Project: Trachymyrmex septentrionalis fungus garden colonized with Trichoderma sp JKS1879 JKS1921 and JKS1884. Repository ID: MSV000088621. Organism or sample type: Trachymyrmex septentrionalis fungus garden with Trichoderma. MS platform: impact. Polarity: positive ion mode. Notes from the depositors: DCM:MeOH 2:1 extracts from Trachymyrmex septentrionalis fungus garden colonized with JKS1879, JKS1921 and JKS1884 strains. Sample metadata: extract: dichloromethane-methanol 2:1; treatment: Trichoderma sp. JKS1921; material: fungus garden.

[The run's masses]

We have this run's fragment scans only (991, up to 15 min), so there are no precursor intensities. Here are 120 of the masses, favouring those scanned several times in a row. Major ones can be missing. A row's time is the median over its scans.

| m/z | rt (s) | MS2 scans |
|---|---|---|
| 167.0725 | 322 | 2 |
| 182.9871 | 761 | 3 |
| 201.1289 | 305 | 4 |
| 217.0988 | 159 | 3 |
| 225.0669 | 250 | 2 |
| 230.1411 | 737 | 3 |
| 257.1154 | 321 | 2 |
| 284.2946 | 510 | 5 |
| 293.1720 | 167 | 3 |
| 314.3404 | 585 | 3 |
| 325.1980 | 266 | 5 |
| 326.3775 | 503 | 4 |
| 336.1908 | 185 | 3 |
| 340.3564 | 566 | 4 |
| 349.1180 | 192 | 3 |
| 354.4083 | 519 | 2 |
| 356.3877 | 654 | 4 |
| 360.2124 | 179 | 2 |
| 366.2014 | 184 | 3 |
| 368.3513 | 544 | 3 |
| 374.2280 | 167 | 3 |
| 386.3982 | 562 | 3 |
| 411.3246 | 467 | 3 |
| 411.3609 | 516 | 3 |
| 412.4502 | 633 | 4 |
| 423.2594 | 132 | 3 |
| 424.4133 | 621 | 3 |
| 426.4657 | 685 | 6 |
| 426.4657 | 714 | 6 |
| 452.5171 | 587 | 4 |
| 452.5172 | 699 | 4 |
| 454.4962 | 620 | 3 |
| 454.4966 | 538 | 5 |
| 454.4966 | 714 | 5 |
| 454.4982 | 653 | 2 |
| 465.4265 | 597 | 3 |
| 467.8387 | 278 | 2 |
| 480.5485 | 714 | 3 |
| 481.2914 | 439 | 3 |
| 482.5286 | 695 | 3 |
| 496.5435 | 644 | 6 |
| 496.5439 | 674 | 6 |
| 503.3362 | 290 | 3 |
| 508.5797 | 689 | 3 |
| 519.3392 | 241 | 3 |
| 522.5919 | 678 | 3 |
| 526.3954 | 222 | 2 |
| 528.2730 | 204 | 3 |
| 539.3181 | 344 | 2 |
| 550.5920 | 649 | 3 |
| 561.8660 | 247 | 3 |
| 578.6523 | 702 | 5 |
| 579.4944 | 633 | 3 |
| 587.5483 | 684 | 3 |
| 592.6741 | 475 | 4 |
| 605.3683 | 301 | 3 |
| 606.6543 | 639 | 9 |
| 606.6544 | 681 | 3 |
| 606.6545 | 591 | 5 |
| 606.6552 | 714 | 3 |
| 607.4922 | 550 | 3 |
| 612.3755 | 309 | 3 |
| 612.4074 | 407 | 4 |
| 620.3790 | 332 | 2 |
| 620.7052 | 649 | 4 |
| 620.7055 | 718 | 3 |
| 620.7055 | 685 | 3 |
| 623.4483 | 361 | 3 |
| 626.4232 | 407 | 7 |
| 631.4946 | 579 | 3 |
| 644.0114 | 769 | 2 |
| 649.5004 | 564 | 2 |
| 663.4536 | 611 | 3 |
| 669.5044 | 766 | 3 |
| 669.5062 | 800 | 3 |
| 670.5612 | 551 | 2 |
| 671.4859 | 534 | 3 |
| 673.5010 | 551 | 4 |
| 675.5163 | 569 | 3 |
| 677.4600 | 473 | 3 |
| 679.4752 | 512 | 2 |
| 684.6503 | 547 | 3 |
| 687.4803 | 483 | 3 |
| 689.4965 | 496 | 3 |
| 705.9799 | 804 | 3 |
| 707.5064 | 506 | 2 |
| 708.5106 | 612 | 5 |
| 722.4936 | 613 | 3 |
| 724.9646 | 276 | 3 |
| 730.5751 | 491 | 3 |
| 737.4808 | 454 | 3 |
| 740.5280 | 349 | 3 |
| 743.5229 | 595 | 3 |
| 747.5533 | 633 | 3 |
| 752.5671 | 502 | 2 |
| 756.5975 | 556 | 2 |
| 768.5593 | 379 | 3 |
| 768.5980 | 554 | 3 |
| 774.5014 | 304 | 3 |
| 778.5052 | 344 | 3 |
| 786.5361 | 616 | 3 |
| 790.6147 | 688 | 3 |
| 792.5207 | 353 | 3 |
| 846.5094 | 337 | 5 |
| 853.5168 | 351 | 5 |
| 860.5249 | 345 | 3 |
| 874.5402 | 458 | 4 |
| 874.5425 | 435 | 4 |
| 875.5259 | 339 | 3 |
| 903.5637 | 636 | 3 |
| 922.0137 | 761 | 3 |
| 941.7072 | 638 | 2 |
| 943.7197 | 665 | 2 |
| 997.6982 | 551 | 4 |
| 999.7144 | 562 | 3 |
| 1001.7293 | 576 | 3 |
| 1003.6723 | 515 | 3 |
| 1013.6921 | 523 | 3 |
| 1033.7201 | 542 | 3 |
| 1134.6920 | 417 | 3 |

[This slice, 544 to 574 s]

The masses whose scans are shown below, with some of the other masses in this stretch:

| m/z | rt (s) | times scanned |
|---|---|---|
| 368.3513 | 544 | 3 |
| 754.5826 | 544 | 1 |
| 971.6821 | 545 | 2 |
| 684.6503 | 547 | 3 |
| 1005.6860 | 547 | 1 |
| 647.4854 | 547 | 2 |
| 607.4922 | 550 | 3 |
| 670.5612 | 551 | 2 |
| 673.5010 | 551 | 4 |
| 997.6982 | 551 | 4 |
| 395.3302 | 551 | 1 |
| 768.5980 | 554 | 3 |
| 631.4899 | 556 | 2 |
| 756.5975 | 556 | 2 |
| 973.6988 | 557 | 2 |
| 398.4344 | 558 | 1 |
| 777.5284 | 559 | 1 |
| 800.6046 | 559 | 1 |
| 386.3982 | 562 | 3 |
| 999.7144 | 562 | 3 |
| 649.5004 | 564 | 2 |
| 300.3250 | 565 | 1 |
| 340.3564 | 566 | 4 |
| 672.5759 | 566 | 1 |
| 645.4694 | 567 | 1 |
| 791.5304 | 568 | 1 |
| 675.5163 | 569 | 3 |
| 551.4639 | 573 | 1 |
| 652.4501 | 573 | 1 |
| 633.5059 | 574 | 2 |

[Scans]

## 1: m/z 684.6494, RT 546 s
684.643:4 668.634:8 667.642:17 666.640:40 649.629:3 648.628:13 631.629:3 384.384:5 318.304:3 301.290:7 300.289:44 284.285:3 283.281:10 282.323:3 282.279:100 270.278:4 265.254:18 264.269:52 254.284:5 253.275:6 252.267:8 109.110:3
A weak lead: Cer 42:0;O4, C42H85NO5, [M+H]+. (p = 0.53).
Fragment ions:
- 666.640: C42H84NO4+ loss of H2O
- 648.628: C42H82NO3+ loss of 2 H2O
- 384.384: C24H50NO2+
- 300.289: C18H38NO2+
- 282.279: C18H36NO+
- 265.254: C18H33O+
- 264.269: C18H34N+
- 254.284: C17H36N+

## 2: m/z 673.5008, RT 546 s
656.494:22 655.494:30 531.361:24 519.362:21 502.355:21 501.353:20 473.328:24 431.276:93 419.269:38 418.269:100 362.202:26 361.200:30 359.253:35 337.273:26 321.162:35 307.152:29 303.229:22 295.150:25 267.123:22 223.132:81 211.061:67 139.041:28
Precursor loses H2O to 655.494.

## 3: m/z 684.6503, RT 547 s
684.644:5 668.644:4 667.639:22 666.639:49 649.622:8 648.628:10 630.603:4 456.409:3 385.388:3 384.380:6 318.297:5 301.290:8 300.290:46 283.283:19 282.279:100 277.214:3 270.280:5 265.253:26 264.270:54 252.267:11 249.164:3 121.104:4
A weak lead: Cer 42:0;O4, C42H85NO5, [M+H]+. (p = 0.53).
Fragment ions:
- 666.639: C42H84NO4+ loss of H2O
- 648.628: C42H82NO3+ loss of 2 H2O
- 301.290: C22H37+
- 300.290: C18H38NO2+
- 282.279: C18H36NO+
- 270.280: C17H36NO+
- 265.253: C18H33O+
- 264.270: C18H34N+

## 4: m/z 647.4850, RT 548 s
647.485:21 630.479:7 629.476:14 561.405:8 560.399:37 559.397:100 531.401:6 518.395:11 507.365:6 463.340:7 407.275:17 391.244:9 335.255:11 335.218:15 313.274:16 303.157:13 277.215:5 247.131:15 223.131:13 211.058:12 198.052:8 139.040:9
Ion formula probably C37H68NaO7+.
Fragment ions:
- 647.485: C37H68NaO7+ precursor
- 629.476: C37H66NaO6+ loss of H2O
- 559.397: C32H56NaO6+ loss of C5H12O
- 531.401: C31H56NaO5+ loss of C6H12O2
- 507.365: C28H52NaO6+ loss of C9H16O
- 463.340: C26H48NaO5+ loss of C11H20O2
- 335.255: C19H36NaO3+
- 313.274: C19H37O3+
- 303.157: C16H24NaO4+
- 277.215: C16H30NaO2+
- 247.131: C13H20NaO3+
- 223.131: C11H20NaO3+
- 211.058: C8H12NaO5+
- 139.040: C7H7O3+

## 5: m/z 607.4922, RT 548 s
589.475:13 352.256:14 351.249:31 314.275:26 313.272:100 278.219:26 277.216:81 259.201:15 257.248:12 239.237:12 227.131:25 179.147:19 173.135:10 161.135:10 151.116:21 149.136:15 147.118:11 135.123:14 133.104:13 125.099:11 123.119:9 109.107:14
The ion is C37H67O6+. A better scan would help confirm this.

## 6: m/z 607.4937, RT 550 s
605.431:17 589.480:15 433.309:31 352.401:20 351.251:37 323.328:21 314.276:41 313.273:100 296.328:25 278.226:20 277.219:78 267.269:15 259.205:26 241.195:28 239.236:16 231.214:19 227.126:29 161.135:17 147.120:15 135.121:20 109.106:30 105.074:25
Ion formula probably C37H67O6+. A better scan would help confirm this.

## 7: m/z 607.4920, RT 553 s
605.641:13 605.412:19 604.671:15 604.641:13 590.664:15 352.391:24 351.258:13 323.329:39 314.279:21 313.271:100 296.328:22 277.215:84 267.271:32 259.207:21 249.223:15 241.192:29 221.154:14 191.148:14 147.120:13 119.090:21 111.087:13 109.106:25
Ion formula probably C37H67O6+.

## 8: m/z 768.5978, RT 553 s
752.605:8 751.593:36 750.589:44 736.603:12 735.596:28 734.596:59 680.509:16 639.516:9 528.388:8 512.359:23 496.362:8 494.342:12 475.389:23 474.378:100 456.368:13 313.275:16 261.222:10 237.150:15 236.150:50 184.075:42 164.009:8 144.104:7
Precursor loses H2O to 750.589. By mass alone: 144.104 C7H14NO2+.

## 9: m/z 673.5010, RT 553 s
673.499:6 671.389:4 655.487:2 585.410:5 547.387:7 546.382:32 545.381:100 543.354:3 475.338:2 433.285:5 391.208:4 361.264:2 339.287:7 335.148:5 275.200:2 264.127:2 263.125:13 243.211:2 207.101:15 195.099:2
Formula candidates: C36H69N2O9+ 0.13.

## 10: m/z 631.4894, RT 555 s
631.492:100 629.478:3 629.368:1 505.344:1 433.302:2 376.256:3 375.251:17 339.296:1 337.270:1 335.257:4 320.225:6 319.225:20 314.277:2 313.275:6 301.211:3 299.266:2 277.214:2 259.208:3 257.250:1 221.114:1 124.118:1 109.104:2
Ion formula probably C37H68NaO6+.
Fragment ions:
- 631.492: C37H68NaO6+ precursor
- 375.251: C21H36NaO4+
- 335.257: C19H36NaO3+
- 319.225: C18H32NaO3+
- 313.275: C19H37O3+
- 277.214: C16H30NaO2+
- 259.208: C18H27O+
- 257.250: C16H33O2+

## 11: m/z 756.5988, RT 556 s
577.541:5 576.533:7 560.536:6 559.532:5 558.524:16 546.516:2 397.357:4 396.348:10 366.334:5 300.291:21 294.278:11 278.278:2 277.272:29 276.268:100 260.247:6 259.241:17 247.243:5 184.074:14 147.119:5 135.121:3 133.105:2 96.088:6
Ion formula probably C43H82NO9+. Another ion of the same compound would help confirm this.

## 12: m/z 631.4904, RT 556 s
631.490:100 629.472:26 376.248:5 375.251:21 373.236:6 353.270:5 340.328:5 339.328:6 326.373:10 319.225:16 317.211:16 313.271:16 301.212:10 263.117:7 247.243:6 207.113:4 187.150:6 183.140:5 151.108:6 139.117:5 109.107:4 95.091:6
The ion is C37H68NaO6+. A better scan would help confirm this.

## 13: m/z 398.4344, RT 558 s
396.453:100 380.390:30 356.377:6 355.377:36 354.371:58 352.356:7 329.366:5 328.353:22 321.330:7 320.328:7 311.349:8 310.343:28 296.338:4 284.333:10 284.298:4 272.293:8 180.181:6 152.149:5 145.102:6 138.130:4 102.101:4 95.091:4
Ion formula probably C26H56NO+. A better scan would help confirm this. Much of the strong signal is not assigned to this ion.

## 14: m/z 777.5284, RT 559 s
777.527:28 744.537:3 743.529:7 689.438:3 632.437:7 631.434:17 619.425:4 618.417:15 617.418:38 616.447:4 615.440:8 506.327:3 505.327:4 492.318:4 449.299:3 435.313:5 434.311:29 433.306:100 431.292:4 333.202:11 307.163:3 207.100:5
Ion formula probably C43H78KO9+. Another ion of the same compound would help confirm this.

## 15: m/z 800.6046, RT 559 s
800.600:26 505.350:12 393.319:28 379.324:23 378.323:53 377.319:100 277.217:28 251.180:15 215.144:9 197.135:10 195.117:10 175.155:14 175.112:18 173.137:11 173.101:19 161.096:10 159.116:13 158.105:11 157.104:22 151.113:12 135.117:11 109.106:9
No annotation.

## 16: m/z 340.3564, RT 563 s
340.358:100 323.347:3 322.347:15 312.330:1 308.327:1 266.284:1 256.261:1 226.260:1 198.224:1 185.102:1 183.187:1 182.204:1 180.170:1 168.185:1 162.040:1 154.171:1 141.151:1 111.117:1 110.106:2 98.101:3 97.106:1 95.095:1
The ion is C22H46NO+. (p = 0.97).
Fragment ions:
- 340.358: C22H46NO+ precursor
- 322.347: C22H44N+ loss of H2O
- 312.330: C20H42NO+ loss of C2H4
- 266.284: C18H36N+ loss of C4H10O
- 198.224: C13H28N+ loss of C9H18O
- 111.117: C8H15+

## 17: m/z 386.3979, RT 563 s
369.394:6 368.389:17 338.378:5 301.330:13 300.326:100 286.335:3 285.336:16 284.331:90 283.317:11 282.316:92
Ion C24H52NO2+, likely [M+H]+ of C24H51NO2; structure open. (p = 0.72).
Fragment ions:
- 368.389: C24H50NO+ loss of H2O
- 338.378: C23H48N+ loss of CH4O2
- 300.326: C19H42NO+ loss of C5H10O
- 284.331: C19H42N+ loss of C5H10O2
- 282.316: C19H40N+ loss of C5H12O2

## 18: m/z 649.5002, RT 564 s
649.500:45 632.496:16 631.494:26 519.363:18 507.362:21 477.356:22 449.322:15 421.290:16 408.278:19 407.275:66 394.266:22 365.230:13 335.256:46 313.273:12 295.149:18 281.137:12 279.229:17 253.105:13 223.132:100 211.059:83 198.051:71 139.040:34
Ion formula probably C37H70NaO7+.
Fragment ions:
- 649.500: C37H70NaO7+ precursor
- 631.494: C37H68NaO6+ loss of H2O
- 477.356: C27H50NaO5+ loss of C10H20O2
- 365.230: C19H34NaO5+
- 335.256: C19H36NaO3+
- 281.137: C13H22NaO5+
- 279.229: C16H32NaO2+
- 253.105: C11H18NaO5+
- 223.132: C11H20NaO3+
- 211.059: C8H12NaO5+
- 139.040: C7H7O3+

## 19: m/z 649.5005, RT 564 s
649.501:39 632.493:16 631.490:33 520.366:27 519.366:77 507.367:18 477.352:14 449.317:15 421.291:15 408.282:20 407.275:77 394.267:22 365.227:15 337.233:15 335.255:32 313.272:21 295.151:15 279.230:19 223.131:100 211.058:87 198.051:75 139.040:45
Ion formula probably C37H70NaO7+.
Fragment ions:
- 649.501: C37H70NaO7+ precursor
- 631.490: C37H68NaO6+ loss of H2O
- 519.366: C29H52NaO6+ loss of C8H18O
- 507.367: C28H52NaO6+ loss of C9H18O
- 335.255: C19H36NaO3+
- 279.230: C16H32NaO2+
- 223.131: C11H20NaO3+
- 211.058: C8H12NaO5+
- 139.040: C7H7O3+

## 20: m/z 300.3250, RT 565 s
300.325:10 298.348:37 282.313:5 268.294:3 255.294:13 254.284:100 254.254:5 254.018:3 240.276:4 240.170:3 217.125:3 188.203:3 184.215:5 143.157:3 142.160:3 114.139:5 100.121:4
Ion formula probably C19H42NO+. (p = 0.57).
Fragment ions:
- 300.325: C19H42NO+ precursor
- 254.284: C17H36N+ loss of C2H6O

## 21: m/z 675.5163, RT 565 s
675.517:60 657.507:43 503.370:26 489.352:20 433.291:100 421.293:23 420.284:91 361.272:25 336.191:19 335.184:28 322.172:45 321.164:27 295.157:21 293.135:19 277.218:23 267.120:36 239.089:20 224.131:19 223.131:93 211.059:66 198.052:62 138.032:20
Formula candidates: C36H71N2O9+ 0.21.

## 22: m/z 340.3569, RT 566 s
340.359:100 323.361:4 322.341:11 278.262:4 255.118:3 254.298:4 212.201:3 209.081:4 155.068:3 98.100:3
Ion formula probably C22H46NO+. A better scan would help confirm this.

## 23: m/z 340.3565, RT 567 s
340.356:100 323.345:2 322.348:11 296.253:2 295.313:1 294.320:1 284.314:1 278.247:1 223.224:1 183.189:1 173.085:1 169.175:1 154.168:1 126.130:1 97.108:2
Formula candidates: C22H46NO+ 0.56. Top candidate: [M+H]+ of C22H45NO. Precursor loses H2O to 322.348.

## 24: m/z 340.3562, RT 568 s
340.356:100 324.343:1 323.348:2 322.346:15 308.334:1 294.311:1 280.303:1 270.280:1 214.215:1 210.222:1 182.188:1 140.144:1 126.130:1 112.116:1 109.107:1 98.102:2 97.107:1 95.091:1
Formula candidates: C22H46NO+ 0.92. Top candidate: [M+H]+ of C22H45NO. Assuming C22H46NO+: fragments: 322.346 C22H44N+, 308.334 C21H42N+, 270.280 C17H36NO+, 210.222 C14H28N+, 140.144 C9H18N+. Precursor loses H2O to 322.346.

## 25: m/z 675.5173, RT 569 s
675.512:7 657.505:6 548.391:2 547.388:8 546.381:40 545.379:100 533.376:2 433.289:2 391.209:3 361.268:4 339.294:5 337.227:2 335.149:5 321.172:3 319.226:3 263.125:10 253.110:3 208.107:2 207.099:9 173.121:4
Formula candidates: C36H71N2O9+ 0.14.

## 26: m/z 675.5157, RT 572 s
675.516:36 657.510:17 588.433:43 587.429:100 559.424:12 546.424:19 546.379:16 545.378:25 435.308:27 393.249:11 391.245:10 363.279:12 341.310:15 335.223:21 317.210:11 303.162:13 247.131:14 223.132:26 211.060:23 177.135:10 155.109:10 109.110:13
Precursor loses H2O to 657.510. By mass alone: 155.109 C9H15O2+.

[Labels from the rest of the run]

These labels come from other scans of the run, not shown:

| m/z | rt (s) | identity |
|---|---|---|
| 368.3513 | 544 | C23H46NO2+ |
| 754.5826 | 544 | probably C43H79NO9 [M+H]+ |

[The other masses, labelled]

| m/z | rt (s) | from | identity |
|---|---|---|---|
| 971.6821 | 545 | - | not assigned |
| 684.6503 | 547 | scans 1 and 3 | tentatively Cer 42:0;O4, C42H85NO5 [M+H]+ |
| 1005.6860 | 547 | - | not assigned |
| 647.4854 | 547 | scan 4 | tentatively C37H68NaO7+ |
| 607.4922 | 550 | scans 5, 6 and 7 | probably C37H67O6+ |
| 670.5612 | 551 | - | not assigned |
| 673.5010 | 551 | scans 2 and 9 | not assigned |
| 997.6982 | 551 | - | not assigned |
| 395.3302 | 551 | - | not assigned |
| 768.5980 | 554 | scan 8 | not assigned |
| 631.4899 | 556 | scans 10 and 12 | tentatively C37H68NaO6+ |
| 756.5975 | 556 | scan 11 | tentatively C43H82NO9+ |
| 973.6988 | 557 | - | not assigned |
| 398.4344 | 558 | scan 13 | tentatively C26H56NO+ (the spectrum may be mixed) |
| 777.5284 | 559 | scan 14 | tentatively C43H78KO9+ |
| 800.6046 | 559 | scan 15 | not assigned |
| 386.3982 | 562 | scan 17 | probably C24H51NO2 [M+H]+ |
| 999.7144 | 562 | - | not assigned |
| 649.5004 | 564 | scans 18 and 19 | tentatively C37H70NaO7+ |
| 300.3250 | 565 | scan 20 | tentatively C19H42NO+ |
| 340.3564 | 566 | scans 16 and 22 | C22H46NO+ |
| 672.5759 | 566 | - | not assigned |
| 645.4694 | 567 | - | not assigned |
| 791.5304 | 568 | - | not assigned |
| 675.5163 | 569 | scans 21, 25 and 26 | not assigned |
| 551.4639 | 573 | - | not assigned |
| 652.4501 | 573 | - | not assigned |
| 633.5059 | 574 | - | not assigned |